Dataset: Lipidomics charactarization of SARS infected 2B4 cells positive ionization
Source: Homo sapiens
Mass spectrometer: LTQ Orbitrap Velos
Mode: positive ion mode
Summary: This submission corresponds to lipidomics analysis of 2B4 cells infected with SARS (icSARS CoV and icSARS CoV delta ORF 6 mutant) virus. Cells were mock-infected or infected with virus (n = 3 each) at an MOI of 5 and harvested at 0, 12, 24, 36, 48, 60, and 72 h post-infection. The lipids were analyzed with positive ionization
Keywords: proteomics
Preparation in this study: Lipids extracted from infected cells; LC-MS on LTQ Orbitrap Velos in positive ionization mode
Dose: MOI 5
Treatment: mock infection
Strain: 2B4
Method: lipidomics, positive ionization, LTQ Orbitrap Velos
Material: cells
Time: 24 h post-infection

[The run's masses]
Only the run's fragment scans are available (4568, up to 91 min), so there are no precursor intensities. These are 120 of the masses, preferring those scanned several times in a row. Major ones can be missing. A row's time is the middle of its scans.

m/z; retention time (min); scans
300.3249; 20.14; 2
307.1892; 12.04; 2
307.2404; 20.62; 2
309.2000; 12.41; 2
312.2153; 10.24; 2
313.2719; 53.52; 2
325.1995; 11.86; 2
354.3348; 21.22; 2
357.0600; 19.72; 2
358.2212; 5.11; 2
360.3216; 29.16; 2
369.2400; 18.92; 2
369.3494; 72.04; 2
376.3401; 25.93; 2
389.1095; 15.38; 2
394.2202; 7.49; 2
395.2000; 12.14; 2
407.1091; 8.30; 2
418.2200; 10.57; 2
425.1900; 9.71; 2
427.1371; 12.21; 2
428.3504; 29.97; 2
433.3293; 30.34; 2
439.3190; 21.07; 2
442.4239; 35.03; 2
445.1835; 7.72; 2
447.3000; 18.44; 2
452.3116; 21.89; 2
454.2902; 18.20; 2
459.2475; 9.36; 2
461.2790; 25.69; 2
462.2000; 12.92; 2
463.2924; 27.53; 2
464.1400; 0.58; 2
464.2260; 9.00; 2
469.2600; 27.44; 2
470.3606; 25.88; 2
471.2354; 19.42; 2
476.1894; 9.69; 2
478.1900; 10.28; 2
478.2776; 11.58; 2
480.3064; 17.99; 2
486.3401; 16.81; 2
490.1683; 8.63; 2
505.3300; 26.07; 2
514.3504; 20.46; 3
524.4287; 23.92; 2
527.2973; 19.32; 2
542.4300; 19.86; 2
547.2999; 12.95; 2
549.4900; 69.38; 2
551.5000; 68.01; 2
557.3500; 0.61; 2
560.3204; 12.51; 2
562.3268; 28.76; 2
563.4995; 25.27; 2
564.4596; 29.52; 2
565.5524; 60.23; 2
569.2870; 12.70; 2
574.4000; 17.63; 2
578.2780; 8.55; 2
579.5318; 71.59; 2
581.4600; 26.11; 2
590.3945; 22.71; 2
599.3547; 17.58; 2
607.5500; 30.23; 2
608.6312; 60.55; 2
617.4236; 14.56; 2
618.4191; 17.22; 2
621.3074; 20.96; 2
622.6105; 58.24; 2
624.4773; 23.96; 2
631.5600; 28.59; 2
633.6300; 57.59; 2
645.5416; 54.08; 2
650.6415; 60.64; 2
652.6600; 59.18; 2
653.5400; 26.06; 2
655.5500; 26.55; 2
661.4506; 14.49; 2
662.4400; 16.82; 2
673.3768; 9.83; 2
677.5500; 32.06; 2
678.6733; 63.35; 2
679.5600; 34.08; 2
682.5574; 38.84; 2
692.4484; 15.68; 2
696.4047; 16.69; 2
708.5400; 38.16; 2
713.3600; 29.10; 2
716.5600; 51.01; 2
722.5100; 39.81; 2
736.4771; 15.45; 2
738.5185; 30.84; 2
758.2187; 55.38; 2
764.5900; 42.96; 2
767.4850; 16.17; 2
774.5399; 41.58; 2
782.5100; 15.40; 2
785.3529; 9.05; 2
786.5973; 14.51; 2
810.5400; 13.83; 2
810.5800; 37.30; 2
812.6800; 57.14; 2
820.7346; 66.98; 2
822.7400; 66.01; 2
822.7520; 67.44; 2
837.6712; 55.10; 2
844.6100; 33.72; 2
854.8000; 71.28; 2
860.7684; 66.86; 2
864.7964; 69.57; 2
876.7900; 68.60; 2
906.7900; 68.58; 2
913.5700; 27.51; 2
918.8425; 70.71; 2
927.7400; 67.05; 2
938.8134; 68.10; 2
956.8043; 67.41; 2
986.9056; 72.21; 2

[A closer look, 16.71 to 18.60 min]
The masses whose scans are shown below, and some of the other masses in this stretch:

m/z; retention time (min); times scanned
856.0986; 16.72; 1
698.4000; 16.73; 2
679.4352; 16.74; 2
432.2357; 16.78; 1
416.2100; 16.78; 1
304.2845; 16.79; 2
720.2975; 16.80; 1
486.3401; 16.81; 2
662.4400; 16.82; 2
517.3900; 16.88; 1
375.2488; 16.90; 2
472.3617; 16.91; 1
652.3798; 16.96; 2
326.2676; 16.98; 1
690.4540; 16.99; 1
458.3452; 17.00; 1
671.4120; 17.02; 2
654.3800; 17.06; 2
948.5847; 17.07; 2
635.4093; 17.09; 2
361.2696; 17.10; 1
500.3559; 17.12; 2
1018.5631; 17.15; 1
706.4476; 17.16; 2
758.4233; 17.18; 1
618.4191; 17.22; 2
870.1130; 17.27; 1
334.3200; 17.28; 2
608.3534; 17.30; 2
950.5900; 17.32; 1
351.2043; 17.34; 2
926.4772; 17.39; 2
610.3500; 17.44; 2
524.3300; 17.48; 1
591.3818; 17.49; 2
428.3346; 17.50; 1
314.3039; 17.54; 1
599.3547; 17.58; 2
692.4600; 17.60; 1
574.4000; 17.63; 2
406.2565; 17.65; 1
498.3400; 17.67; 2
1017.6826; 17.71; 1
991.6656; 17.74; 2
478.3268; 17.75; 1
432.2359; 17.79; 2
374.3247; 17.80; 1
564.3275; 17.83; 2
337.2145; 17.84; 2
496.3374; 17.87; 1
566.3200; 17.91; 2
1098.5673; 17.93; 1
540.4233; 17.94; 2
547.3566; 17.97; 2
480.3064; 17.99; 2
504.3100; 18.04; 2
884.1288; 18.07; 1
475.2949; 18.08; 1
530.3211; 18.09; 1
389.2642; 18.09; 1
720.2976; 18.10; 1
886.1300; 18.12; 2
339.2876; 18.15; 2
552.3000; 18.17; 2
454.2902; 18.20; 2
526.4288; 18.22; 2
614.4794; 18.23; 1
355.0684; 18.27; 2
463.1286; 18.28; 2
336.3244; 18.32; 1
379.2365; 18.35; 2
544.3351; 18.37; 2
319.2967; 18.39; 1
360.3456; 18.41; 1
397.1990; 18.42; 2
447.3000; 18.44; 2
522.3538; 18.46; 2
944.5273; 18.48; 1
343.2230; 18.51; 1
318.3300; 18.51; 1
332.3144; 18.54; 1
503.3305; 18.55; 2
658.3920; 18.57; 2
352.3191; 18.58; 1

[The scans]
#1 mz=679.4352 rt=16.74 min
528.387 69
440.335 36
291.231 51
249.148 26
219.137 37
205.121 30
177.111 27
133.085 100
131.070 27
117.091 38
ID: Fragments with one fitting formula: 133.085 C6H13O3+, 131.070 C6H11O3+, 117.091 C6H13O2+. Commonly read as 133.085 (polyethylene glycol unit), though other structures fit. Candidate ion formulas, none certain: C33H63N2O12+, score 0.12.

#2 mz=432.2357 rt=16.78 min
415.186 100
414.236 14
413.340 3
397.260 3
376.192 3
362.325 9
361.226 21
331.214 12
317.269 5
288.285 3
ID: Tentative composition C24H34NO6+. A better scan would help confirm this. Much of the strong signal is not assigned to this ion.

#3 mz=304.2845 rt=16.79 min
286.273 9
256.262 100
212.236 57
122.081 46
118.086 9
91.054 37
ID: Candidate ion formulas, none certain: C17H38NO3+, score 0.72. If right, neutral C17H37NO3, [M+H]+. Under C17H38NO3+: assigned product ions: 286.273 C17H36NO2+, 256.262 C16H34NO+, 212.236 C14H30N+, 122.081 C4H12NO3+, 118.086 C5H12NO2+, 91.054 C7H7+.

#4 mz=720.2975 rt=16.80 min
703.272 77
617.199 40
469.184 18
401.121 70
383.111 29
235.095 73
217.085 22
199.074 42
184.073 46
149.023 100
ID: Precursor loses NH3 to 703.272. Candidate ion formulas, none certain: C39H46NO12+, score 0.70. If right, neutral C39H42O12, [M+NH4]+. Under C39H46NO12+: assigned ions: 703.272 C39H43O12+, 617.199 C34H33O11+, 469.184 C26H29O8+, 401.121 C21H21O8+, 383.111 C21H19O7+, 235.095 C13H15O4+, 217.085 C13H13O3+, 199.074 C13H11O2+, 149.023 C8H5O3+.

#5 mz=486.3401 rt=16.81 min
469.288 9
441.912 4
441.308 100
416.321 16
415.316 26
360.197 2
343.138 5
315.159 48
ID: Tentative composition C26H48NO7+. A better scan would help confirm this.
Assigned peaks:
441.308 = C24H43NO6+•

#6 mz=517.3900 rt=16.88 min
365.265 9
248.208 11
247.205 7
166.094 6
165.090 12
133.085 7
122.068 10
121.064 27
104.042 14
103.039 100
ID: Fragments with one fitting formula: 133.085 C6H13O3+, 121.064 C8H9O+, 103.039 C4H7O3+.

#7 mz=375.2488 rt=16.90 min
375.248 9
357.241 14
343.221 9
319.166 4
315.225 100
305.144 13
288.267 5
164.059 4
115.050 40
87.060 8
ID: Tentative composition C21H36NaO4+. This ion alone may not settle the call. Much of the strong signal is not assigned to this ion.

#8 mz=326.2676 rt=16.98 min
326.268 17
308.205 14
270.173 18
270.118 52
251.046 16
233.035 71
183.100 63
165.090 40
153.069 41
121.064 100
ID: Tentative composition C19H36NO3+.

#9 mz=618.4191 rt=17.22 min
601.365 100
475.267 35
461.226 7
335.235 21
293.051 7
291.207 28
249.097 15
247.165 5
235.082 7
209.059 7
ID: Tentative composition C32H60NO10+. A better scan would help confirm this. Much of the strong signal is not assigned to this ion.

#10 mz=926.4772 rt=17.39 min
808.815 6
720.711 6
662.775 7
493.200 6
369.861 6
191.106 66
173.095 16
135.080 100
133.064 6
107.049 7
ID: Tentatively CC(C)(c1ccc(OCC(O)COc2ccc(C(C)(C)c3ccc(OCC4CO4)cc3)cc2)cc1)c1ccc(OCC(O)COc2ccc(C(C)(C)c3ccc(OCC4CO4)cc3)cc2)cc1 (C57H64O10, [M+NH4]+). A better scan would help confirm this.
Assigned peaks:
107.049 = C7H7O+
133.064 = C9H9O+
135.080 = C9H11O+
173.095 = C12H13O+
191.106 = C12H15O2+
493.200 = C32H29O5+
Candidates for C57H64O10 [M+NH4]+, with the chance of each:
CC(C)(c1ccc(OCC(O)COc2ccc(C(C)(C)c3ccc(OCC4CO4)cc3)cc2)cc1)c1ccc(OCC(O)COc2ccc(C(C)(C)c3ccc(OCC4CO4)cc3)cc2)cc1: 60%
something else: 40%

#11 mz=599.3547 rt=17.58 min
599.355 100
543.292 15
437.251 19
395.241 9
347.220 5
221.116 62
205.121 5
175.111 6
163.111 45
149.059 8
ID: Precursor loses C4H8 to 543.292. Candidate ion formulas, none certain: C35H51O8+, score 0.82. If right, neutral C35H50O8, [M+H]+. Under C35H51O8+: fragments: 543.292 C31H43O8+, 437.251 C24H37O7+, 395.241 C22H35O6+, 347.220 C21H31O4+, 221.116 C13H17O3+, 205.121 C13H17O2+, 175.111 C12H15O+, 163.111 C11H15O+, 149.059 C9H9O2+.

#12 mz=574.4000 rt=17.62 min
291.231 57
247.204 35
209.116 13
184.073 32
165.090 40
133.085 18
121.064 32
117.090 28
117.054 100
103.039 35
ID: Fragments with one fitting formula: 133.085 C6H13O3+, 121.064 C8H9O+, 117.090 C6H13O2+, 117.054 C5H9O3+, 103.039 C4H7O3+. Commonly read as 133.085 (polyethylene glycol unit), though other structures fit.

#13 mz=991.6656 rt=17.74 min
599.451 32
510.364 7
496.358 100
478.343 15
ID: Composition C48H101N2O14P2+; not identified further. A better scan would help confirm this.
Assigned peaks:
510.364 = C25H52NO9+
599.451 = C34H63O8+

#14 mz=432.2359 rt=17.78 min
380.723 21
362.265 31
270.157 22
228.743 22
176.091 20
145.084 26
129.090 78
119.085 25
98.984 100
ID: Fragments with one fitting formula: 129.090 C7H13O2+, 119.085 C9H11+.

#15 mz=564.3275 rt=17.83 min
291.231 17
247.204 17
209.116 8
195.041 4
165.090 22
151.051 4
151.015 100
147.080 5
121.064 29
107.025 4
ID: Candidate ion formulas, none certain: C27H51NO9P+, score 0.82. If right, neutral C27H50NO9P, [M+H]+. Under C27H51NO9P+: assigned product ions: 291.231 C19H31O2+, 247.204 C17H27O+, 209.116 C12H17O3+, 195.041 C6H12O5P+, 165.090 C10H13O2+, 151.015 C4H8O4P+, 147.080 C10H11O+, 121.064 C8H9O+.

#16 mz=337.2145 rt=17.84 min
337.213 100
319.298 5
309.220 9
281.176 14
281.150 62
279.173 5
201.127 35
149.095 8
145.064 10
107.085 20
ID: Precursor loses CO to 309.220. Fragments with one fitting formula: 149.095 C10H13O+, 107.085 C8H11+.

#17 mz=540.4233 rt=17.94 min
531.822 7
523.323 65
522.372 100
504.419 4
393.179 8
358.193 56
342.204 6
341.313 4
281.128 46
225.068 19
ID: Composition C31H58NO6+; not identified further. A better scan would help confirm this. Much of the strong signal is not assigned to this ion.

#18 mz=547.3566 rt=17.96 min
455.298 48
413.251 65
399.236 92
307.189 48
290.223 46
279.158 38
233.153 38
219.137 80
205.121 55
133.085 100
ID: Fragments with one fitting formula: 133.085 C6H13O3+. Commonly read as 133.085 (polyethylene glycol unit), though other structures fit. Candidate ion formulas, none certain: C27H51N2O9+, score 0.44.

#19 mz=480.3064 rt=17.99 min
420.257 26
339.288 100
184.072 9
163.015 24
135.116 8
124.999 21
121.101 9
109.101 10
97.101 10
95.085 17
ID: Composition C23H47NO7P+; not identified further. Class: Glycerophospholipids.
Assigned peaks:
95.085 = C7H11+
97.101 = C7H13+
109.101 = C8H13+
121.101 = C9H13+
124.999 = C2H6O4P+
135.116 = C10H15+
163.015 = C5H8O4P+
184.072 = C5H15NO4P+
339.288 = C21H39O3+

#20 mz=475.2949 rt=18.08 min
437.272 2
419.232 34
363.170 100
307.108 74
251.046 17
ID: Ion C28H44O4P+, likely [M+H]+ of C28H43O4P; structure open.
Assigned peaks:
251.046 = C12H12O4P+
307.108 = C16H20O4P+
363.170 = C20H28O4P+
419.232 = C24H36O4P+ (loss of C4H8)
Candidates for C28H43O4P [M+H]+, with the chance of each:
bis(2,4-ditert-butylphenyl) hydrogen phosphate, CC(C)(C)c1ccc(OP(=O)(O)Oc2ccc(C(C)(C)C)cc2C(C)(C)C)c(C(C)(C)C)c1: 36%
something else: 64%

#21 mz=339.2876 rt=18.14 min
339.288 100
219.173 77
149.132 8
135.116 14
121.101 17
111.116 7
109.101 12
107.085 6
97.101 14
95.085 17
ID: Composition C21H39O3+; not identified further.
Assigned peaks:
95.085 = C7H11+
97.101 = C7H13+
107.085 = C8H11+
109.101 = C8H13+
111.116 = C8H15+
121.101 = C9H13+
135.116 = C10H15+
149.132 = C11H17+
339.288 = precursor

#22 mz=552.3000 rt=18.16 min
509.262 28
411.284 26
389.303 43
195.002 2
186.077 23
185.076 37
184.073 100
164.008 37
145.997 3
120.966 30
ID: Composition C27H48NNaO7P+; not identified further. Class: Glycerophospholipids.
Assigned peaks:
164.008 = C2H8NNaO4P+
389.303 = C25H41O3+
411.284 = C25H40NaO3+
509.262 = C25H43NaO7P+ (loss of C2H5N)

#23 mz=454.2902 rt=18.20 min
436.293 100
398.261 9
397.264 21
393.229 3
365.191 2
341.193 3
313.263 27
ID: Composition C21H45NO7P+; not identified further. A better scan would help confirm this. Much of the strong signal is not assigned to this ion.

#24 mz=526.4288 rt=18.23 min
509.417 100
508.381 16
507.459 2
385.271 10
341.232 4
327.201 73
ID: Composition C27H60NO8+; not identified further. A better scan would help confirm this. Much of the strong signal is not assigned to this ion.

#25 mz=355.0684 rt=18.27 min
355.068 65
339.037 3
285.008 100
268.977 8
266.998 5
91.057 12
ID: Reads as siloxane background ion.

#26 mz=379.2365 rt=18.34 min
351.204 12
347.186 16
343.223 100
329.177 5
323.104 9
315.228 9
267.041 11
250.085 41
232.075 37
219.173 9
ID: Tentative composition C24H31N2O2+.

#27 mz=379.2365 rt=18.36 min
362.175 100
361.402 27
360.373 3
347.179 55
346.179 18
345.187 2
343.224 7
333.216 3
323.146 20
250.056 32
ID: Tentative composition C24H31N2O2+. A better scan would help confirm this. Much of the strong signal is not assigned to this ion.

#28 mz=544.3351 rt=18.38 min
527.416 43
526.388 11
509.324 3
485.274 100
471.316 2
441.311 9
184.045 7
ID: Composition C26H52NNaO7P+; not identified further. A better scan would help confirm this. Much of the strong signal is not assigned to this ion.

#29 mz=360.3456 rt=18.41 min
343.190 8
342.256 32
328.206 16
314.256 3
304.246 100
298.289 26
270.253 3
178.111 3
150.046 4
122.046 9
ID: Tentative composition C21H46NO3+. A better scan would help confirm this. Much of the strong signal is not assigned to this ion.

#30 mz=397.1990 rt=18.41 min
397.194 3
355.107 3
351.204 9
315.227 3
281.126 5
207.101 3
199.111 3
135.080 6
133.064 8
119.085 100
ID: Ion C24H29O5+, likely [M+H]+ of C24H28O5; structure open.
Assigned peaks:
119.085 = C9H11+
133.064 = C9H9O+
135.080 = C9H11O+

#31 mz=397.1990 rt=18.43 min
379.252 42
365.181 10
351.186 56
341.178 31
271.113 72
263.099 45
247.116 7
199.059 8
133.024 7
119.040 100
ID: Composition C24H29O5+; not identified further. A better scan would help confirm this. Much of the strong signal is not assigned to this ion.

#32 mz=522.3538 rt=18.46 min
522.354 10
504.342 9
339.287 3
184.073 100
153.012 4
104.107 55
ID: Fragments are those of a lysophosphatidylcholine. Mass fits LPC 18:1, C26H52NO7P, as [M+H]+.
Assigned peaks:
104.107 = C5H14NO+
184.073 = C5H15NO4P+
504.342 = C26H51NO6P+ (loss of H2O)
522.354 = precursor

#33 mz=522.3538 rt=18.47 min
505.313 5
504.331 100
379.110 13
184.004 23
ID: Composition C26H53NO7P+; not identified further. A better scan would help confirm this. Much of the strong signal is not assigned to this ion.

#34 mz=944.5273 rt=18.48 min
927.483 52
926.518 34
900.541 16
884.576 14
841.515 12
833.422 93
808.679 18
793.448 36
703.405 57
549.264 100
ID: Precursor loses H2O to 926.518, CO2 to 900.541.

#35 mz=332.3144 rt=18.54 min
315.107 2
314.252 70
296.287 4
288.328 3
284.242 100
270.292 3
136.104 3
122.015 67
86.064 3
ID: Composition C19H42NO3+; not identified further. A better scan would help confirm this.

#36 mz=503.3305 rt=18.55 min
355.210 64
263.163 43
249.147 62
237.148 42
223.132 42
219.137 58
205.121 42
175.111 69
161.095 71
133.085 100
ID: Tentative composition C28H48NaO6+. A better scan would help confirm this.
Assigned peaks:
161.095 = C11H13O+
175.111 = C12H15O+
205.121 = C13H17O2+
219.137 = C14H19O2+
223.132 = C13H19O3+
237.148 = C14H21O3+
249.147 = C15H21O3+
263.163 = C16H23O3+
355.210 = C19H31O6+

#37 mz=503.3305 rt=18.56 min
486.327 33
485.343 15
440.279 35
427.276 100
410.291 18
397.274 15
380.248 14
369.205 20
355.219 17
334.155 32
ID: Tentative composition C28H48NaO6+. A better scan would help confirm this. Much of the strong signal is not assigned to this ion.

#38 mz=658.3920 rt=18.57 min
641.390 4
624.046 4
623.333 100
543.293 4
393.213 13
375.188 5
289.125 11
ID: Composition C37H56NO9+; not identified further. A better scan would help confirm this. Much of the strong signal is not assigned to this ion.

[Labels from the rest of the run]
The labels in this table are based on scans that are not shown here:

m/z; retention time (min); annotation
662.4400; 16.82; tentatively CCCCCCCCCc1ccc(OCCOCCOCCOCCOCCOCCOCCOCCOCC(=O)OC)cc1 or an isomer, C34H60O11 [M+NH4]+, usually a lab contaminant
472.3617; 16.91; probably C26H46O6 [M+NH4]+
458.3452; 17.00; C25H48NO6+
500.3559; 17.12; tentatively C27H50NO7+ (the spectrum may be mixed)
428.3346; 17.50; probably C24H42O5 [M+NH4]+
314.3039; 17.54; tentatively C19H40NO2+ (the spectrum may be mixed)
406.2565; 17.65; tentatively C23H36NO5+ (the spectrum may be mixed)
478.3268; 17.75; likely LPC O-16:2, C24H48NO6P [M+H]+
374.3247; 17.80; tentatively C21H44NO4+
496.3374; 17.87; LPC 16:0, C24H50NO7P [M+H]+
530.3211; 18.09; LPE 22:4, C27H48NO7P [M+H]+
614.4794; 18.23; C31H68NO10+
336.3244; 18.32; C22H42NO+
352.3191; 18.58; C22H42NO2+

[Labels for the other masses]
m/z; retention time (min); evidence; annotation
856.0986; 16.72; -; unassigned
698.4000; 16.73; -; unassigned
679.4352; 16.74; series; probably a PEG-type polymer or detergent, in a series with steps of C2H4O
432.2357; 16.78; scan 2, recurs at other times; tentatively C24H34NO6+ (the spectrum may be mixed) (perhaps background, or a peak's tail)
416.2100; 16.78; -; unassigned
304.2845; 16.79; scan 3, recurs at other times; unassigned (perhaps background, or a peak's tail)
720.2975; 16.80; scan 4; unassigned
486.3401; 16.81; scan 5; tentatively C26H48NO7+
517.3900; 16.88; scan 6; unassigned
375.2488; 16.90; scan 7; tentatively C21H36NaO4+ (the spectrum may be mixed)
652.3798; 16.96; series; probably a PEG-type polymer or detergent, in a series with steps of C2H4O
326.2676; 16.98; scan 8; tentatively C19H36NO3+
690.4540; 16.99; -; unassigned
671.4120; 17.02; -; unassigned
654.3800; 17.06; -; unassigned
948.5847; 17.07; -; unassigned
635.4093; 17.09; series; probably a PEG-type polymer or detergent, in a series with steps of C2H4O
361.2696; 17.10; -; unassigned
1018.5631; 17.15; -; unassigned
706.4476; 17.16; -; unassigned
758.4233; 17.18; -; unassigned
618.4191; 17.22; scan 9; tentatively C32H60NO10+ (the spectrum may be mixed)
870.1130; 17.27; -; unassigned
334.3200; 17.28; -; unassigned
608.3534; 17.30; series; probably a PEG-type polymer or detergent, in a series with steps of C2H4O
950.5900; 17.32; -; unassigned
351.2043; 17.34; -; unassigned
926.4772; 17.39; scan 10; tentatively CC(C)(c1ccc(OCC(O)COc2ccc(C(C)(C)c3ccc(OCC4CO4)cc3)cc2)cc1)c1ccc(OCC(O)COc2ccc(C(C)(C)c3ccc(OCC4CO4)cc3)cc2)cc1, C57H64O10 [M+NH4]+, usually a lab contaminant
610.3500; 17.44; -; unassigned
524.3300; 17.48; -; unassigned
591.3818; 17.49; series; probably a PEG-type polymer or detergent, in a series with steps of C2H4O
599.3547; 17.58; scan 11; unassigned
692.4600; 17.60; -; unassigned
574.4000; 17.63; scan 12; unassigned
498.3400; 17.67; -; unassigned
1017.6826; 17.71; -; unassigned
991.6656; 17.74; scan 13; probably C48H101N2O14P2+
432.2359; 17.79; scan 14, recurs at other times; unassigned (perhaps background, or a peak's tail)
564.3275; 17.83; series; probably a PEG-type polymer or detergent, in a series with steps of C2H4O
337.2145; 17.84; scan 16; unassigned
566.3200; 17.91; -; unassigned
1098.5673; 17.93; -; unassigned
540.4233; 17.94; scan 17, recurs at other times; probably C31H58NO6+ (the spectrum may be mixed) (perhaps background, or a peak's tail)
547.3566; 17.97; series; probably a PEG-type polymer or detergent, in a series with steps of C2H4O
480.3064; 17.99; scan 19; C23H47NO7P+
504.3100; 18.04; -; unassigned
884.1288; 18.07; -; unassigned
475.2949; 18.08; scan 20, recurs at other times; probably C28H43O4P [M+H]+ (perhaps background, or a peak's tail)
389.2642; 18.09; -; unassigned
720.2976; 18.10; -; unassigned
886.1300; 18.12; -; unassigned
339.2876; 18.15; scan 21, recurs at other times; C21H39O3+ (perhaps background, or a peak's tail)
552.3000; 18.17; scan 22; C27H48NNaO7P+
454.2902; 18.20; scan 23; probably C21H45NO7P+ (the spectrum may be mixed)
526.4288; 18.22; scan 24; probably C27H60NO8+ (the spectrum may be mixed)
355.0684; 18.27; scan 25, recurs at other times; probably a siloxane background ion (perhaps background, or a peak's tail)
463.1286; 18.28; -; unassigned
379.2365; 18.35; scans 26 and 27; tentatively C24H31N2O2+
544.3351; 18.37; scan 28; probably C26H52NNaO7P+ (the spectrum may be mixed)
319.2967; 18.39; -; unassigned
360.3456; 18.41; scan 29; tentatively C21H46NO3+ (the spectrum may be mixed)
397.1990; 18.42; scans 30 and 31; probably C24H28O5 [M+H]+
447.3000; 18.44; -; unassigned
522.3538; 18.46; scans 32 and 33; LPC 18:1, C26H52NO7P [M+H]+
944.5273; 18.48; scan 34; unassigned
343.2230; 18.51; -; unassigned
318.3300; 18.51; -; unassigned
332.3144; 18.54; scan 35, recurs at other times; probably C19H42NO3+ (perhaps background, or a peak's tail)
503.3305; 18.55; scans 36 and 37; tentatively C28H48NaO6+, in a PEG-type series, so probably a contaminant
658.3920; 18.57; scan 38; probably C37H56NO9+ (the spectrum may be mixed)